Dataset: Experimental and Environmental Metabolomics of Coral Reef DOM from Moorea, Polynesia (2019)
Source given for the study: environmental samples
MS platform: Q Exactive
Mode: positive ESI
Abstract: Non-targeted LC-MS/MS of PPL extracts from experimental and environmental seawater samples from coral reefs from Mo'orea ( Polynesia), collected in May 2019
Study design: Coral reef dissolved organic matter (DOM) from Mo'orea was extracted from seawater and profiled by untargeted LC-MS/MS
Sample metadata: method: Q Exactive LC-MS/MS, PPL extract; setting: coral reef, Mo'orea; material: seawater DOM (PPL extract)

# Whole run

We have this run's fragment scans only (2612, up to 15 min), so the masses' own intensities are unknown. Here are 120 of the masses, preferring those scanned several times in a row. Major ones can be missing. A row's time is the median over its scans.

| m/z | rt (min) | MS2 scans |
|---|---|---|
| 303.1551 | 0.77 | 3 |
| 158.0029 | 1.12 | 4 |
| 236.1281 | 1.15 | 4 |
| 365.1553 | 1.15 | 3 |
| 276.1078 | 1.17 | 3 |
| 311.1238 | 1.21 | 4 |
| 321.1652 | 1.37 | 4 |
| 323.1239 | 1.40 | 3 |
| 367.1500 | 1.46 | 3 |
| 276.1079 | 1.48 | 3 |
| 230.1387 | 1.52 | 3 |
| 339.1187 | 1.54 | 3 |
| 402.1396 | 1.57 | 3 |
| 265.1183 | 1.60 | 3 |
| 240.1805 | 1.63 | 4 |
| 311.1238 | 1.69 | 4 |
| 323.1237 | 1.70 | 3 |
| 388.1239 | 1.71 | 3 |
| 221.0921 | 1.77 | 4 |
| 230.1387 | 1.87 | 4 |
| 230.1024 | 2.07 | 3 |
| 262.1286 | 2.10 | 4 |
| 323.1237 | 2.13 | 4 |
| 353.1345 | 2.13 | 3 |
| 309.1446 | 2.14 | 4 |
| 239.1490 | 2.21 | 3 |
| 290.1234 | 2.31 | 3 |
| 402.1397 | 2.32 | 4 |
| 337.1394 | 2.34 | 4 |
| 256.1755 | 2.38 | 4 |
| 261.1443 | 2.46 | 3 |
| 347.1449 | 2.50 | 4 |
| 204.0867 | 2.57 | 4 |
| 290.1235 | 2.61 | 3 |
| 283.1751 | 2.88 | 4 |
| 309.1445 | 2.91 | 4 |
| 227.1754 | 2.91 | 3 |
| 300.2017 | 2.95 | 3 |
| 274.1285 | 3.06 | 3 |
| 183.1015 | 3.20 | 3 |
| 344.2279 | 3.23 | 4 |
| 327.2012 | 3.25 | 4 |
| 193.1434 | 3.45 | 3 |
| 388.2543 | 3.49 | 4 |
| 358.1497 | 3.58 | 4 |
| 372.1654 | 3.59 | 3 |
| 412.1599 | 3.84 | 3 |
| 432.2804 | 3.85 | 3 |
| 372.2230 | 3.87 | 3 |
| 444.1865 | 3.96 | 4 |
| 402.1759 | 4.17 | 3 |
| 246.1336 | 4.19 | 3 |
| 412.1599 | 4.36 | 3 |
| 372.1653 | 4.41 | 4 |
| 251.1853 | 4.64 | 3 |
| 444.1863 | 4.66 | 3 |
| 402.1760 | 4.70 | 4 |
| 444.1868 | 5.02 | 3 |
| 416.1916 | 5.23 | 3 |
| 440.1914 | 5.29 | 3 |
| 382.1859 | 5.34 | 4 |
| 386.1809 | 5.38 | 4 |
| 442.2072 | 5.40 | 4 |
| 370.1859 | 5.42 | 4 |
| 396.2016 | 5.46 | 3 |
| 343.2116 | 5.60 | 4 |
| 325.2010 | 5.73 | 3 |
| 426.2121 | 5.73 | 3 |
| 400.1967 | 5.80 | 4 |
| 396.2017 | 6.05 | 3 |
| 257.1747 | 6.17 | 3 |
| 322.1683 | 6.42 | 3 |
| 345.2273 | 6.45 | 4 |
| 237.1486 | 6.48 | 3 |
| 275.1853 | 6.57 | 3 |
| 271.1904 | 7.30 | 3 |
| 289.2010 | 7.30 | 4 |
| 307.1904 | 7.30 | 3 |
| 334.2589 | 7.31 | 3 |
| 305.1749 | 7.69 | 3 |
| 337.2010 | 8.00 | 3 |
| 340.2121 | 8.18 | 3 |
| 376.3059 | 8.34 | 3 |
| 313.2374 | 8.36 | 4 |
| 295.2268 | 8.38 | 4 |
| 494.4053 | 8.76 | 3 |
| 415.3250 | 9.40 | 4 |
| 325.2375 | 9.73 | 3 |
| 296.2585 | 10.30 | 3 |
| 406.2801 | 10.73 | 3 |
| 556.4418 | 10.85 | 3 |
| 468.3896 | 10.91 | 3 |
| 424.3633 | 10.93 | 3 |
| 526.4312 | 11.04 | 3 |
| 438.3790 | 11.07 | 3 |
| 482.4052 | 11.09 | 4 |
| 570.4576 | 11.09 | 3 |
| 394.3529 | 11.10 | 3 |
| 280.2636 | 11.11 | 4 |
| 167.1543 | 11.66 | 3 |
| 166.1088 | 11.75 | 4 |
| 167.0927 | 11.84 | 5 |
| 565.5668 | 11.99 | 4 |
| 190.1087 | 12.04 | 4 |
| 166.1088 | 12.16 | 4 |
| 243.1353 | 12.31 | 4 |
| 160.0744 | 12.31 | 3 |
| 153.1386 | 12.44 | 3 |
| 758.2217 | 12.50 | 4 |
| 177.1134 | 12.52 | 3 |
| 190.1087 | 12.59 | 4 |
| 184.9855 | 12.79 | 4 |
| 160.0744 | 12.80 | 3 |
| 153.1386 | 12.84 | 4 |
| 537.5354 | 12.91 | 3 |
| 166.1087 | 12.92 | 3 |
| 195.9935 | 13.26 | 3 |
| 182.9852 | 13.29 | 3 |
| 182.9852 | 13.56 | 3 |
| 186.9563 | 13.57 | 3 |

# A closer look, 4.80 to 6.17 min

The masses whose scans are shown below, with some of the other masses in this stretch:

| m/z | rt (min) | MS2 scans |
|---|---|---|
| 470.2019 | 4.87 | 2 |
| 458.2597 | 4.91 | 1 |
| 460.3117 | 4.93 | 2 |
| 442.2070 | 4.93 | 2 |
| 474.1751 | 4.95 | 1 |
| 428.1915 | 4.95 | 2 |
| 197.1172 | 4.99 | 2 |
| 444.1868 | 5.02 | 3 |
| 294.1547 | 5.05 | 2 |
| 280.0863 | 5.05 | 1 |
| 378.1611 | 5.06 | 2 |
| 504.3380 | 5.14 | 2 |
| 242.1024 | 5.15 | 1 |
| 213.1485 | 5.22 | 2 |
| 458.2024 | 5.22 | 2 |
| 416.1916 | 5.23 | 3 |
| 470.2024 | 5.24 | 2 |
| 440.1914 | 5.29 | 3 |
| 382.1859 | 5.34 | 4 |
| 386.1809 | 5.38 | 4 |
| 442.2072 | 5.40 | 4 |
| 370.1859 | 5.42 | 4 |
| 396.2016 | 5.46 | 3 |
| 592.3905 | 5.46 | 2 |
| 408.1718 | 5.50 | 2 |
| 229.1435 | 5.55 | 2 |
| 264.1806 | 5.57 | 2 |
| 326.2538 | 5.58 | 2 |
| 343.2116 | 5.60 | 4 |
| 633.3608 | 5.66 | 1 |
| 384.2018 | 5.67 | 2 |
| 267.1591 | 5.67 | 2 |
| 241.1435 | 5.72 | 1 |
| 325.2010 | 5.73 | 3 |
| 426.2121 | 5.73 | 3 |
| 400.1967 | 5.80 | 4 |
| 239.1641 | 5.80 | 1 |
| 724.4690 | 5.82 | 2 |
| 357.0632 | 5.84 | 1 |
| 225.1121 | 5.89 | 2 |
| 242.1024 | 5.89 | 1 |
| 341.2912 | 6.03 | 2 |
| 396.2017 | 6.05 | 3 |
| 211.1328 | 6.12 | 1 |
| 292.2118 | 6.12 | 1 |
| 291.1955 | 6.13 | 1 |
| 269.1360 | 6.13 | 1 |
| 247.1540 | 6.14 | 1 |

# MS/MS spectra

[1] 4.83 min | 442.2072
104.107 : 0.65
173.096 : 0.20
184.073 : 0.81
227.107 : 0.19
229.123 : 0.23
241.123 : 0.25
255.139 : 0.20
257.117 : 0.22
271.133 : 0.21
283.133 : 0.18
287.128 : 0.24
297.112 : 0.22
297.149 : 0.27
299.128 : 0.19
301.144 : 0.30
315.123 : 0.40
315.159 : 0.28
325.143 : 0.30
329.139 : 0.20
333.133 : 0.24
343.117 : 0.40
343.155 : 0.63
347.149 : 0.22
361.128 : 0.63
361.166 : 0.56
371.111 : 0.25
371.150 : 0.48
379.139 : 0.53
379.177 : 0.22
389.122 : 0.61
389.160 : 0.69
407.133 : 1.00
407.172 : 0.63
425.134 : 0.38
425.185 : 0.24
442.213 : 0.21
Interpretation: Small ions: 104.107 C5H14NO+. No confident formula. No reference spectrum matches.

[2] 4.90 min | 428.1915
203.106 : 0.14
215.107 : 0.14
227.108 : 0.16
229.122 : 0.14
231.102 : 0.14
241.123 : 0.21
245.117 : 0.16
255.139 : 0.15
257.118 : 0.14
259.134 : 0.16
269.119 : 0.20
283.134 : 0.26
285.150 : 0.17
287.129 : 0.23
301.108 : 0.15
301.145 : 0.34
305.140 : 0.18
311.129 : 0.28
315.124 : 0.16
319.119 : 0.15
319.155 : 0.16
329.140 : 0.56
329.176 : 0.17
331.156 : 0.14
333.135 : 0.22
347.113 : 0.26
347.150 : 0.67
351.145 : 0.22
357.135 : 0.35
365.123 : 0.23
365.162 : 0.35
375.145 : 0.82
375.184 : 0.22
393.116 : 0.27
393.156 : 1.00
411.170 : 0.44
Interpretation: Likely formula C20H26O9 ([M+NH4]+, ion C20H30NO9+).

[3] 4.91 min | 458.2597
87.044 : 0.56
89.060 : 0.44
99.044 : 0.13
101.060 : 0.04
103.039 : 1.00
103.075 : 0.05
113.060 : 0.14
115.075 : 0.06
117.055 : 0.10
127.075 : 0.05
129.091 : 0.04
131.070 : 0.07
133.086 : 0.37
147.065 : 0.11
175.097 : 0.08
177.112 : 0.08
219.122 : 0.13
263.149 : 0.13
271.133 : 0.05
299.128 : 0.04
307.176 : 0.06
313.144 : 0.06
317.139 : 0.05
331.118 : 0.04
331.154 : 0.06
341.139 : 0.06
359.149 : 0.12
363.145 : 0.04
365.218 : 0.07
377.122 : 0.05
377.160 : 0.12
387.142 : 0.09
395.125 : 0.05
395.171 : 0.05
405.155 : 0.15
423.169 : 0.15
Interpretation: Likely formula C19H36O11 ([M+NH4]+, ion C19H40NO11+). Estimated probability 0.98. Class: Carboxylic acids and derivatives.
Peaks: 365.218 C17H33O8+ (C2H7NO3 lost); 307.176 C14H27O7+; 263.149 C12H23O6+; 219.122 C10H19O5+; 177.112 C8H17O4+; 175.097 C8H15O4+; 147.065 C6H11O4+; 133.086 C6H13O3+; 131.070 C6H11O3+; 129.091 C7H13O2+; 127.075 C7H11O2+; 117.055 C5H9O3+; 115.075 C6H11O2+; 113.060 C6H9O2+; 103.075 C5H11O2+; 103.039 C4H7O3+; 101.060 C5H9O2+; 99.044 C5H7O2+; 89.060 C4H9O2+; 87.044 C4H7O2+

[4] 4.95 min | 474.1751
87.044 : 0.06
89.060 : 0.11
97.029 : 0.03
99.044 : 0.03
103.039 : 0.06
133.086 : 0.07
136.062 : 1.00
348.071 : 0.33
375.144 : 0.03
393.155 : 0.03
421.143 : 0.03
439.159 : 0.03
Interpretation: Ion formula probably C18H29N5O8P+. Estimated probability 0.60.
Peaks: 348.071 C10H15N5O7P+; 136.062 C5H6N5+; 133.086 C6H13O3+; 103.039 C4H7O3+; 89.060 C4H9O2+; 87.044 C4H7O2+
Structure candidates for C18H28N5O8P [M+H]+, most likely first: CCCCCCCC(=O)OP(=O)(O)OCC1OC(n2cnc3c(N)ncnc32)C(O)C1O 14%; CCCC(CCC)C(=O)OP(=O)(O)OCC1OC(n2cnc3c(N)ncnc32)C(O)C1O 11%; other 75%

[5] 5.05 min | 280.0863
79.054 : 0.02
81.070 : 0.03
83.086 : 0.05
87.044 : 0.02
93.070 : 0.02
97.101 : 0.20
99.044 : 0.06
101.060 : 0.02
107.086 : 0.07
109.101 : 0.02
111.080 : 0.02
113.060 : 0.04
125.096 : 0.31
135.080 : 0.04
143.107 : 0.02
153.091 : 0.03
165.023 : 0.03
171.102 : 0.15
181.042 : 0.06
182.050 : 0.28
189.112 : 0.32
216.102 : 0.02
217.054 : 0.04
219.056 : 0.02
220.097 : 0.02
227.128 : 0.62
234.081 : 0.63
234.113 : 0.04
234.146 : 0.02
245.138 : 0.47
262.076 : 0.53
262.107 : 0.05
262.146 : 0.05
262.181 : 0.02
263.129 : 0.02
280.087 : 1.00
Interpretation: Neutral losses: H2O to 262.076, CH2O2 to 234.081. Small ions: 171.102 C9H15O3+, 135.080 C9H11O+, 125.096 C8H13O+, 113.060 C6H9O2+, 107.086 C8H11+, 99.044 C5H7O2+, 97.101 C7H13+, 83.086 C6H11+. No confident formula. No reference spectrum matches.

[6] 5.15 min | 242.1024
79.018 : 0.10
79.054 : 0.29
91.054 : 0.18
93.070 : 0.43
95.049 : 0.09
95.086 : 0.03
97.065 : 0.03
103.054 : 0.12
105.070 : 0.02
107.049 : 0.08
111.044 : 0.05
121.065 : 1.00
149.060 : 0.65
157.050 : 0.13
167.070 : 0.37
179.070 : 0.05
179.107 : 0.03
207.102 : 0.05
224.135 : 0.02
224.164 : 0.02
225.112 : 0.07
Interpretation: Ion formula C11H16NO5+; adduct and structure open. Estimated probability 0.99.
Peaks: 179.070 C10H11O3+ (CH5NO2 lost); 167.070 C9H11O3+ (C2H5NO2 lost); 157.050 C7H9O4+ (C4H7NO lost); 149.060 C9H9O2+ (C2H7NO3 lost); 121.065 C8H9O+; 111.044 C6H7O2+; 107.049 C7H7O+; 103.054 C8H7+; 95.049 C6H7O+; 93.070 C7H9+; 91.054 C7H7+; 79.054 C6H7+; 79.018 C5H3O+

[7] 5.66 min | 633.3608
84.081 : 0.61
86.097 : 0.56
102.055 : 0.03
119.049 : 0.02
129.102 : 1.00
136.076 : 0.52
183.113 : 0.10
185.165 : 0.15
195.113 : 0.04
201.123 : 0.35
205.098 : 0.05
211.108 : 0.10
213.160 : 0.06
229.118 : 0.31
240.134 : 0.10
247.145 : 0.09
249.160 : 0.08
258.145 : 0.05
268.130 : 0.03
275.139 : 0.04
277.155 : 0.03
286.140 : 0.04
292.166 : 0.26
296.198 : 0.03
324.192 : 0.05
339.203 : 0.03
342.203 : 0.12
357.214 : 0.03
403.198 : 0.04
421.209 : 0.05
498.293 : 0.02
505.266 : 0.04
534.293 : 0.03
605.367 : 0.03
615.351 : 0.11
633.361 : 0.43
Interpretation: Likely formula C31H48N6O8 ([M+H]+, ion C31H49N6O8+). Estimated probability 1.00.
Peaks: 633.361 precursor; 615.351 C31H47N6O7+ (H2O lost); 421.209 C20H29N4O6+; 403.198 C20H27N4O5+; 342.203 C16H28N3O5+; 324.192 C16H26N3O4+; 292.166 C15H22N3O3+; 258.145 C11H20N3O4+; 249.160 C14H21N2O2+; 247.145 C14H19N2O2+; 240.134 C11H18N3O3+; 229.118 C10H17N2O4+; 213.160 C11H21N2O2+; 211.108 C10H15N2O3+; 205.098 C11H13N2O2+; 201.123 C9H17N2O3+; 195.113 C10H15N2O2+; 185.165 C10H21N2O+; 183.113 C9H15N2O2+; 136.076 C8H10NO+; 129.102 C6H13N2O+; 86.097 C5H12N+; 84.081 C5H10N+

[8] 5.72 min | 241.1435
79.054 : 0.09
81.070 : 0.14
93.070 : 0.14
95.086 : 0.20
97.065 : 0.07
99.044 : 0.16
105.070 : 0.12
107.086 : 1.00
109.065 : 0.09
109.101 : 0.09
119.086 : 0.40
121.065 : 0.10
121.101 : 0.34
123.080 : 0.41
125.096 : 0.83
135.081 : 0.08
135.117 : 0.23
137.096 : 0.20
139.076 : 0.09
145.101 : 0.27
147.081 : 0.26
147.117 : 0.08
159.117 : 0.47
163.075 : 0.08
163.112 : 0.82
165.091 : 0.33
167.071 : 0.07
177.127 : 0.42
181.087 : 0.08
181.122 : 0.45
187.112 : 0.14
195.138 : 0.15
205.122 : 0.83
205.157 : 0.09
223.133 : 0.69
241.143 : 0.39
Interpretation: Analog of 12-hydroxyjasmonic acid (O=C(O)CC1CCC(=O)C1CC=CCCO); mass difference +14.0157, +CH2. Likely C13H20O4, observed as [M+H]+. Treat the relationship as a lead only.
Peaks: 241.143 precursor; 223.133 C13H19O3+ (H2O lost); 205.122 C13H17O2+ (2 H2O lost); 187.112 C13H15O+ (3 H2O lost); 181.122 C11H17O2+ (C2H4O2 lost); 177.127 C12H17O+ (CH2O2 + H2O lost); 167.071 C9H11O3+ (C4H10O lost); 165.091 C10H13O2+ (C3H8O2 lost); 163.112 C11H15O+ (C2H6O3 lost); 163.075 C10H11O2+; 159.117 C12H15+; 147.081 C10H11O+; 145.101 C11H13+; 139.076 C8H11O2+; 137.096 C9H13O+; 135.117 C10H15+; 135.081 C9H11O+; 123.080 C8H11O+; 121.101 C9H13+; 121.065 C8H9O+; 119.086 C9H11+; 109.065 C7H9O+; 107.086 C8H11+; 105.070 C8H9+; 97.065 C6H9O+; 95.086 C7H11+; 93.070 C7H9+; 81.070 C6H9+; 79.054 C6H7+

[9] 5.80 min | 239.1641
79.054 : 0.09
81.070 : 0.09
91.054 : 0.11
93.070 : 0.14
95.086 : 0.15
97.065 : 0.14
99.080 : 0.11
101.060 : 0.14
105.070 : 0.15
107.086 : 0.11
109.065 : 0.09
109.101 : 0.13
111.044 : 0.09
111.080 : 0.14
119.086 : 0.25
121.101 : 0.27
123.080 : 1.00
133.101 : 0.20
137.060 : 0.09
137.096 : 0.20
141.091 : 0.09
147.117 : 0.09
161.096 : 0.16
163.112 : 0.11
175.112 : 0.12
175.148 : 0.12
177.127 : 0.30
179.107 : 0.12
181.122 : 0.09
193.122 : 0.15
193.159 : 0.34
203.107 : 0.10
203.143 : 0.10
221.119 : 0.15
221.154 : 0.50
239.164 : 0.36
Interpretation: Ion formula C14H23O3+; adduct and structure open. A better scan would help confirm this. Estimated probability 0.98.
Peaks: 239.164 precursor; 221.154 C14H21O2+ (H2O lost); 203.143 C14H19O+ (2 H2O lost); 193.159 C13H21O+ (CH2O2 lost); 193.122 C12H17O2+ (C2H6O lost); 181.122 C11H17O2+ (C3H6O lost); 179.107 C11H15O2+ (C3H8O lost); 177.127 C12H17O+ (C2H6O2 lost); 175.148 C13H19+ (CH2O2 + H2O lost); 175.112 C12H15O+; 163.112 C11H15O+ (C3H8O2 lost); 161.096 C11H13O+; 147.117 C11H15+ (C3H8O3 lost); 141.091 C8H13O2+ (C6H10O lost); 137.096 C9H13O+; 137.060 C8H9O2+; 133.101 C10H13+; 123.080 C8H11O+; 121.101 C9H13+; 119.086 C9H11+; 111.080 C7H11O+; 111.044 C6H7O2+; 109.101 C8H13+; 109.065 C7H9O+; 107.086 C8H11+; 105.070 C8H9+; 101.060 C5H9O2+; 99.080 C6H11O+; 97.065 C6H9O+; 95.086 C7H11+; 93.070 C7H9+; 91.054 C7H7+; 81.070 C6H9+; 79.054 C6H7+

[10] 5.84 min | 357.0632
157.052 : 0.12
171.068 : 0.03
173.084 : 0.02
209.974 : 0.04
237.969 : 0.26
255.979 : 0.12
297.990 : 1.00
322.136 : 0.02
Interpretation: Neutral losses: C3H9N to 297.990. Ranked ion formulas (unconfirmed): C18H14ClN2O4+, score 0.08. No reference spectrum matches.

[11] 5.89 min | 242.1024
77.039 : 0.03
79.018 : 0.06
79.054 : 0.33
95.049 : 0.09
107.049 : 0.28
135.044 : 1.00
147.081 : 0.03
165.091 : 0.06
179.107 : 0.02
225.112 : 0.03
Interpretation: Likely formula C11H12O5 ([M+NH4]+, ion C11H16NO5+). Estimated probability 0.87.
Peaks: 165.091 C10H13O2+ (CH3NO3 lost); 135.044 C8H7O2+; 107.049 C7H7O+; 95.049 C6H7O+; 79.054 C6H7+; 79.018 C5H3O+

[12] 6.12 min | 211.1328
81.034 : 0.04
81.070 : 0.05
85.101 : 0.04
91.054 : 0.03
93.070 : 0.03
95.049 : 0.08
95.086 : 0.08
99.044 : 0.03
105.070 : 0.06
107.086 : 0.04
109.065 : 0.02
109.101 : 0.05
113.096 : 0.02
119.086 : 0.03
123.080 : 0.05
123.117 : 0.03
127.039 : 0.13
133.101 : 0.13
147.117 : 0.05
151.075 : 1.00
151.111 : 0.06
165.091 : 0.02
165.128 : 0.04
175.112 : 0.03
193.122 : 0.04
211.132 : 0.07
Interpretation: Ion formula C12H19O3+; adduct and structure open. Estimated probability 1.00.
Peaks: 211.132 precursor; 193.122 C12H17O2+ (H2O lost); 165.128 C11H17O+ (CH2O2 lost); 151.111 C10H15O+ (C2H4O2 lost); 151.075 C9H11O2+ (C3H8O lost); 147.117 C11H15+ (CH2O2 + H2O lost); 133.101 C10H13+ (C2H6O3 lost); 127.039 C6H7O3+ (C6H12 lost); 123.080 C8H11O+ (C4H8O2 lost); 109.101 C8H13+; 105.070 C8H9+; 95.086 C7H11+; 95.049 C6H7O+; 85.101 C6H13+; 81.070 C6H9+

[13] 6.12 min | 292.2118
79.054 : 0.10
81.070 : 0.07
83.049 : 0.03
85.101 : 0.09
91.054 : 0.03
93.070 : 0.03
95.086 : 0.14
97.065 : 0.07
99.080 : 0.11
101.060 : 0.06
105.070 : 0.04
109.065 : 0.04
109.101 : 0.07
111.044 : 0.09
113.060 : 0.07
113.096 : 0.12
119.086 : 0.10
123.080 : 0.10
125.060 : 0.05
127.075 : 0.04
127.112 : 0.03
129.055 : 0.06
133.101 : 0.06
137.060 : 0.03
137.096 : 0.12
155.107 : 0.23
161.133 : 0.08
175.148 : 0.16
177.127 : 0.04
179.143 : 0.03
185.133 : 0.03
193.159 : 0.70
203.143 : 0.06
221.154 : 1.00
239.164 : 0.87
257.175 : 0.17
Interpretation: Likely formula C14H26O5 ([M+NH4]+, ion C14H30NO5+). Estimated probability 0.99.
Peaks: 257.175 C14H25O4+ (H2O + NH3 lost); 239.164 C14H23O3+ (2 H2O + NH3 lost); 221.154 C14H21O2+; 203.143 C14H19O+; 193.159 C13H21O+; 177.127 C12H17O+; 175.148 C13H19+; 161.133 C12H17+; 155.107 C9H15O2+; 137.096 C9H13O+; 133.101 C10H13+; 129.055 C6H9O3+; 127.075 C7H11O2+; 125.060 C7H9O2+; 123.080 C8H11O+; 119.086 C9H11+; 113.096 C7H13O+; 113.060 C6H9O2+; 111.044 C6H7O2+; 109.101 C8H13+; 101.060 C5H9O2+; 99.080 C6H11O+; 97.065 C6H9O+; 95.086 C7H11+; 85.101 C6H13+; 81.070 C6H9+; 79.054 C6H7+

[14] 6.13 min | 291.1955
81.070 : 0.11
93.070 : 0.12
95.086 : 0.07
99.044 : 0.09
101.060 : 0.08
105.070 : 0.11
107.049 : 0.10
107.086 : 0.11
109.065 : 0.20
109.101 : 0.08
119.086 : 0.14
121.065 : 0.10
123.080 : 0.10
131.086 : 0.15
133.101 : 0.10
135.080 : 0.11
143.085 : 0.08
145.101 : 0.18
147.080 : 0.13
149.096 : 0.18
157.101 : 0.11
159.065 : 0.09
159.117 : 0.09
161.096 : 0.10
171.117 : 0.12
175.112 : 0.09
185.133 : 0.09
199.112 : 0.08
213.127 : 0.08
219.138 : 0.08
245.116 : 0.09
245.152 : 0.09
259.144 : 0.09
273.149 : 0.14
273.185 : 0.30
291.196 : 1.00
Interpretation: Ion formula C18H27O3+; adduct and structure open. Estimated probability 1.00.
Peaks: 291.196 precursor; 273.185 C18H25O2+ (H2O lost); 219.138 C14H19O2+ (C4H8O lost); 213.127 C15H17O+; 185.133 C14H17+; 175.112 C12H15O+; 171.117 C13H15+; 161.096 C11H13O+; 159.117 C12H15+; 157.101 C12H13+; 149.096 C10H13O+; 147.080 C10H11O+; 145.101 C11H13+; 143.085 C11H11+; 135.080 C9H11O+; 133.101 C10H13+; 131.086 C10H11+; 123.080 C8H11O+; 121.065 C8H9O+; 119.086 C9H11+; 109.101 C8H13+; 109.065 C7H9O+; 107.086 C8H11+; 107.049 C7H7O+; 105.070 C8H9+; 101.060 C5H9O2+; 99.044 C5H7O2+; 95.086 C7H11+; 93.070 C7H9+; 81.070 C6H9+

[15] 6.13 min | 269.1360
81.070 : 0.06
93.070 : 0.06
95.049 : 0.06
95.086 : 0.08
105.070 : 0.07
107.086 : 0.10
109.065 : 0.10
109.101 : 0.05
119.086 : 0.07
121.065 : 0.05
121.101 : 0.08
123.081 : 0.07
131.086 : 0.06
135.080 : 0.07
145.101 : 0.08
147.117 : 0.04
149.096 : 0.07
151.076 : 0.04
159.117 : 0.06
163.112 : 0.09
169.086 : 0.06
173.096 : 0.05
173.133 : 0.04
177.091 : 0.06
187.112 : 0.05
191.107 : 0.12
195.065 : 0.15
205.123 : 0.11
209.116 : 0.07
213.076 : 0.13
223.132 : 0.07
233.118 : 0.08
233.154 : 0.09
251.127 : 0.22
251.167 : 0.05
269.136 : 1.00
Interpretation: Likely formula C12H22O5 ([M+Na]+, ion C12H22NaO5+). A better scan would help confirm this. Estimated probability 0.83.
Peaks: 269.136 precursor; 209.116 C10H18NaO3+ (C2H4O2 lost); 191.107 C12H15O2+; 177.091 C11H13O2+; 173.096 C12H13O+; 169.086 C9H13O3+; 163.112 C11H15O+; 151.076 C9H11O2+; 149.096 C10H13O+; 147.117 C11H15+; 145.101 C11H13+; 135.080 C9H11O+; 131.086 C10H11+; 123.081 C8H11O+; 121.101 C9H13+; 121.065 C8H9O+; 119.086 C9H11+; 109.101 C8H13+; 109.065 C7H9O+; 107.086 C8H11+; 105.070 C8H9+; 95.086 C7H11+; 95.049 C6H7O+; 93.070 C7H9+; 81.070 C6H9+

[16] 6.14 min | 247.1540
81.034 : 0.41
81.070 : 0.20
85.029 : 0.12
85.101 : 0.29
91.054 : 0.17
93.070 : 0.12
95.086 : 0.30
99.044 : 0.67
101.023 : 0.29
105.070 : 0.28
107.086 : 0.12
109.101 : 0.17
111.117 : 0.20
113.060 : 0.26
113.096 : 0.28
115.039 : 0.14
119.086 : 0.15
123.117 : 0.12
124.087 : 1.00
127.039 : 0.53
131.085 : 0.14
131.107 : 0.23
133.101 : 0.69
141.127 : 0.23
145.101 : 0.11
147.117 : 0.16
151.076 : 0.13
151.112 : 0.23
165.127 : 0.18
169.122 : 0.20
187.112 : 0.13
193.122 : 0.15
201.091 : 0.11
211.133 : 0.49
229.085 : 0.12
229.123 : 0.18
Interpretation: Comes out with scan 15, and the two masses fit one molecule, C12H22O5, as [M+Na]+ there and [M+H]+ here. The ion is then C12H23O5+.
Peaks: 211.133 C12H19O3+ (2 H2O lost); 193.122 C12H17O2+ (3 H2O lost); 169.122 C10H17O2+ (C2H6O3 lost); 165.127 C11H17O+; 151.112 C10H15O+; 151.076 C9H11O2+; 147.117 C11H15+; 145.101 C11H13+; 141.127 C9H17O+; 133.101 C10H13+; 131.107 C7H15O2+; 131.085 C10H11+; 127.039 C6H7O3+; 123.117 C9H15+; 119.086 C9H11+; 115.039 C5H7O3+; 113.096 C7H13O+; 113.060 C6H9O2+; 111.117 C8H15+; 109.101 C8H13+; 107.086 C8H11+; 105.070 C8H9+; 101.023 C4H5O3+; 99.044 C5H7O2+; 95.086 C7H11+; 93.070 C7H9+; 91.054 C7H7+; 85.101 C6H13+; 85.029 C4H5O2+; 81.070 C6H9+; 81.034 C5H5O+

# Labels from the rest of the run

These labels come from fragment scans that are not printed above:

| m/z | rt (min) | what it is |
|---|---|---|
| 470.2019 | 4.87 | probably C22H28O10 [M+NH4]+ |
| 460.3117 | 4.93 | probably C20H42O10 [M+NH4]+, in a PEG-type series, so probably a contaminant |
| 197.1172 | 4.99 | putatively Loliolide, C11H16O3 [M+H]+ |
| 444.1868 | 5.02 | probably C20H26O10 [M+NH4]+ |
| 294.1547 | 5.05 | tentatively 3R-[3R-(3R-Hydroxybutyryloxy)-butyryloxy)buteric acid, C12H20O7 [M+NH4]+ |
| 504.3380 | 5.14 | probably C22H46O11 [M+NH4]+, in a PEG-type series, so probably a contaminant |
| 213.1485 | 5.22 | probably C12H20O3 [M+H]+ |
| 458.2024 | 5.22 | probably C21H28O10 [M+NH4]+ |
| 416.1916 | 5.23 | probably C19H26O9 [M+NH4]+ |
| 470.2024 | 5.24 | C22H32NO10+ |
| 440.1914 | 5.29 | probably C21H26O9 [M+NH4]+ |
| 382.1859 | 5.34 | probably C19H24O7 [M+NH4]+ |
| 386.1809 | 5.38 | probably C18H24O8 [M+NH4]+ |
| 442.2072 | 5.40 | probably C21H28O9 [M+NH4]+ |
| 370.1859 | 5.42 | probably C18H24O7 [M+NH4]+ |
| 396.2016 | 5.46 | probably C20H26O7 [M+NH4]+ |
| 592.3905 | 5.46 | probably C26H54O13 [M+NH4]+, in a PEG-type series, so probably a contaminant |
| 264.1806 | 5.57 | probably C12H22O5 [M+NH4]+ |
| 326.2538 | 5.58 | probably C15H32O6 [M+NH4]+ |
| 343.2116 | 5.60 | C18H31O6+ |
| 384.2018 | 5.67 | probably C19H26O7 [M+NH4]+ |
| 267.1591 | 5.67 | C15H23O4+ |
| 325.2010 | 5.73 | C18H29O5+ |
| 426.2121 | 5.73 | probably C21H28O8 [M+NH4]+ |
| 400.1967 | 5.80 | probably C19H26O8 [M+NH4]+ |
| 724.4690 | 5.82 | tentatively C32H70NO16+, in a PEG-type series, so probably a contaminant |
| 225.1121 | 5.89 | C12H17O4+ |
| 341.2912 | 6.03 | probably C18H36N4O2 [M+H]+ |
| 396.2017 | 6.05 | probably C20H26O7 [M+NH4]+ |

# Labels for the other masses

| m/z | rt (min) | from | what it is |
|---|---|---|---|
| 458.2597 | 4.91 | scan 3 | probably C19H36O11 [M+NH4]+ |
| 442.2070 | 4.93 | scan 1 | no label |
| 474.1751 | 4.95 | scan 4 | tentatively C18H29N5O8P+ |
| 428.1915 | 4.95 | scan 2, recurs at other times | probably C20H26O9 [M+NH4]+ (perhaps background, or a peak's tail) |
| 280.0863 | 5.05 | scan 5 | no label |
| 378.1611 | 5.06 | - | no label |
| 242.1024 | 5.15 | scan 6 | C11H16NO5+ |
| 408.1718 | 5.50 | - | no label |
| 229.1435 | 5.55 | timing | probably [M+H-H2O]+ of the molecule that gives 264.1806 (C12H22O5) |
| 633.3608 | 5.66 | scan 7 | probably C31H48N6O8 [M+H]+ |
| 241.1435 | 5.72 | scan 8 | probably C13H20O4 [M+H]+ |
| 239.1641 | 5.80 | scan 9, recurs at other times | probably C14H23O3+ (perhaps background, or a peak's tail) |
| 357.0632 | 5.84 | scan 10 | no label |
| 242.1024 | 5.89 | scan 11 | probably C11H12O5 [M+NH4]+ |
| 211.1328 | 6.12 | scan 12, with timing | probably [M+H-2H2O]+ of the molecule that gives 247.1540 (C12H22O5) |
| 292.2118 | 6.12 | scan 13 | probably C14H26O5 [M+NH4]+ |
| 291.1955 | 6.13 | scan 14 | C18H27O3+ |
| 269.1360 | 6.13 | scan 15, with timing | probably [M+Na]+ of the molecule that gives 247.1540 (C12H22O5) |
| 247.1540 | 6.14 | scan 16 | probably C12H22O5 [M+H]+ |

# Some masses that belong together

- At 5.57 min, 2 masses probably come from one molecule, C12H22O5: 264.1806 [M+NH4]+ and 229.1435 [M+H-H2O]+.
- At 6.14 min, 3 masses probably come from one molecule, C12H22O5: 247.1540 [M+H]+, 269.1360 [M+Na]+ and 211.1328 [M+H-2H2O]+.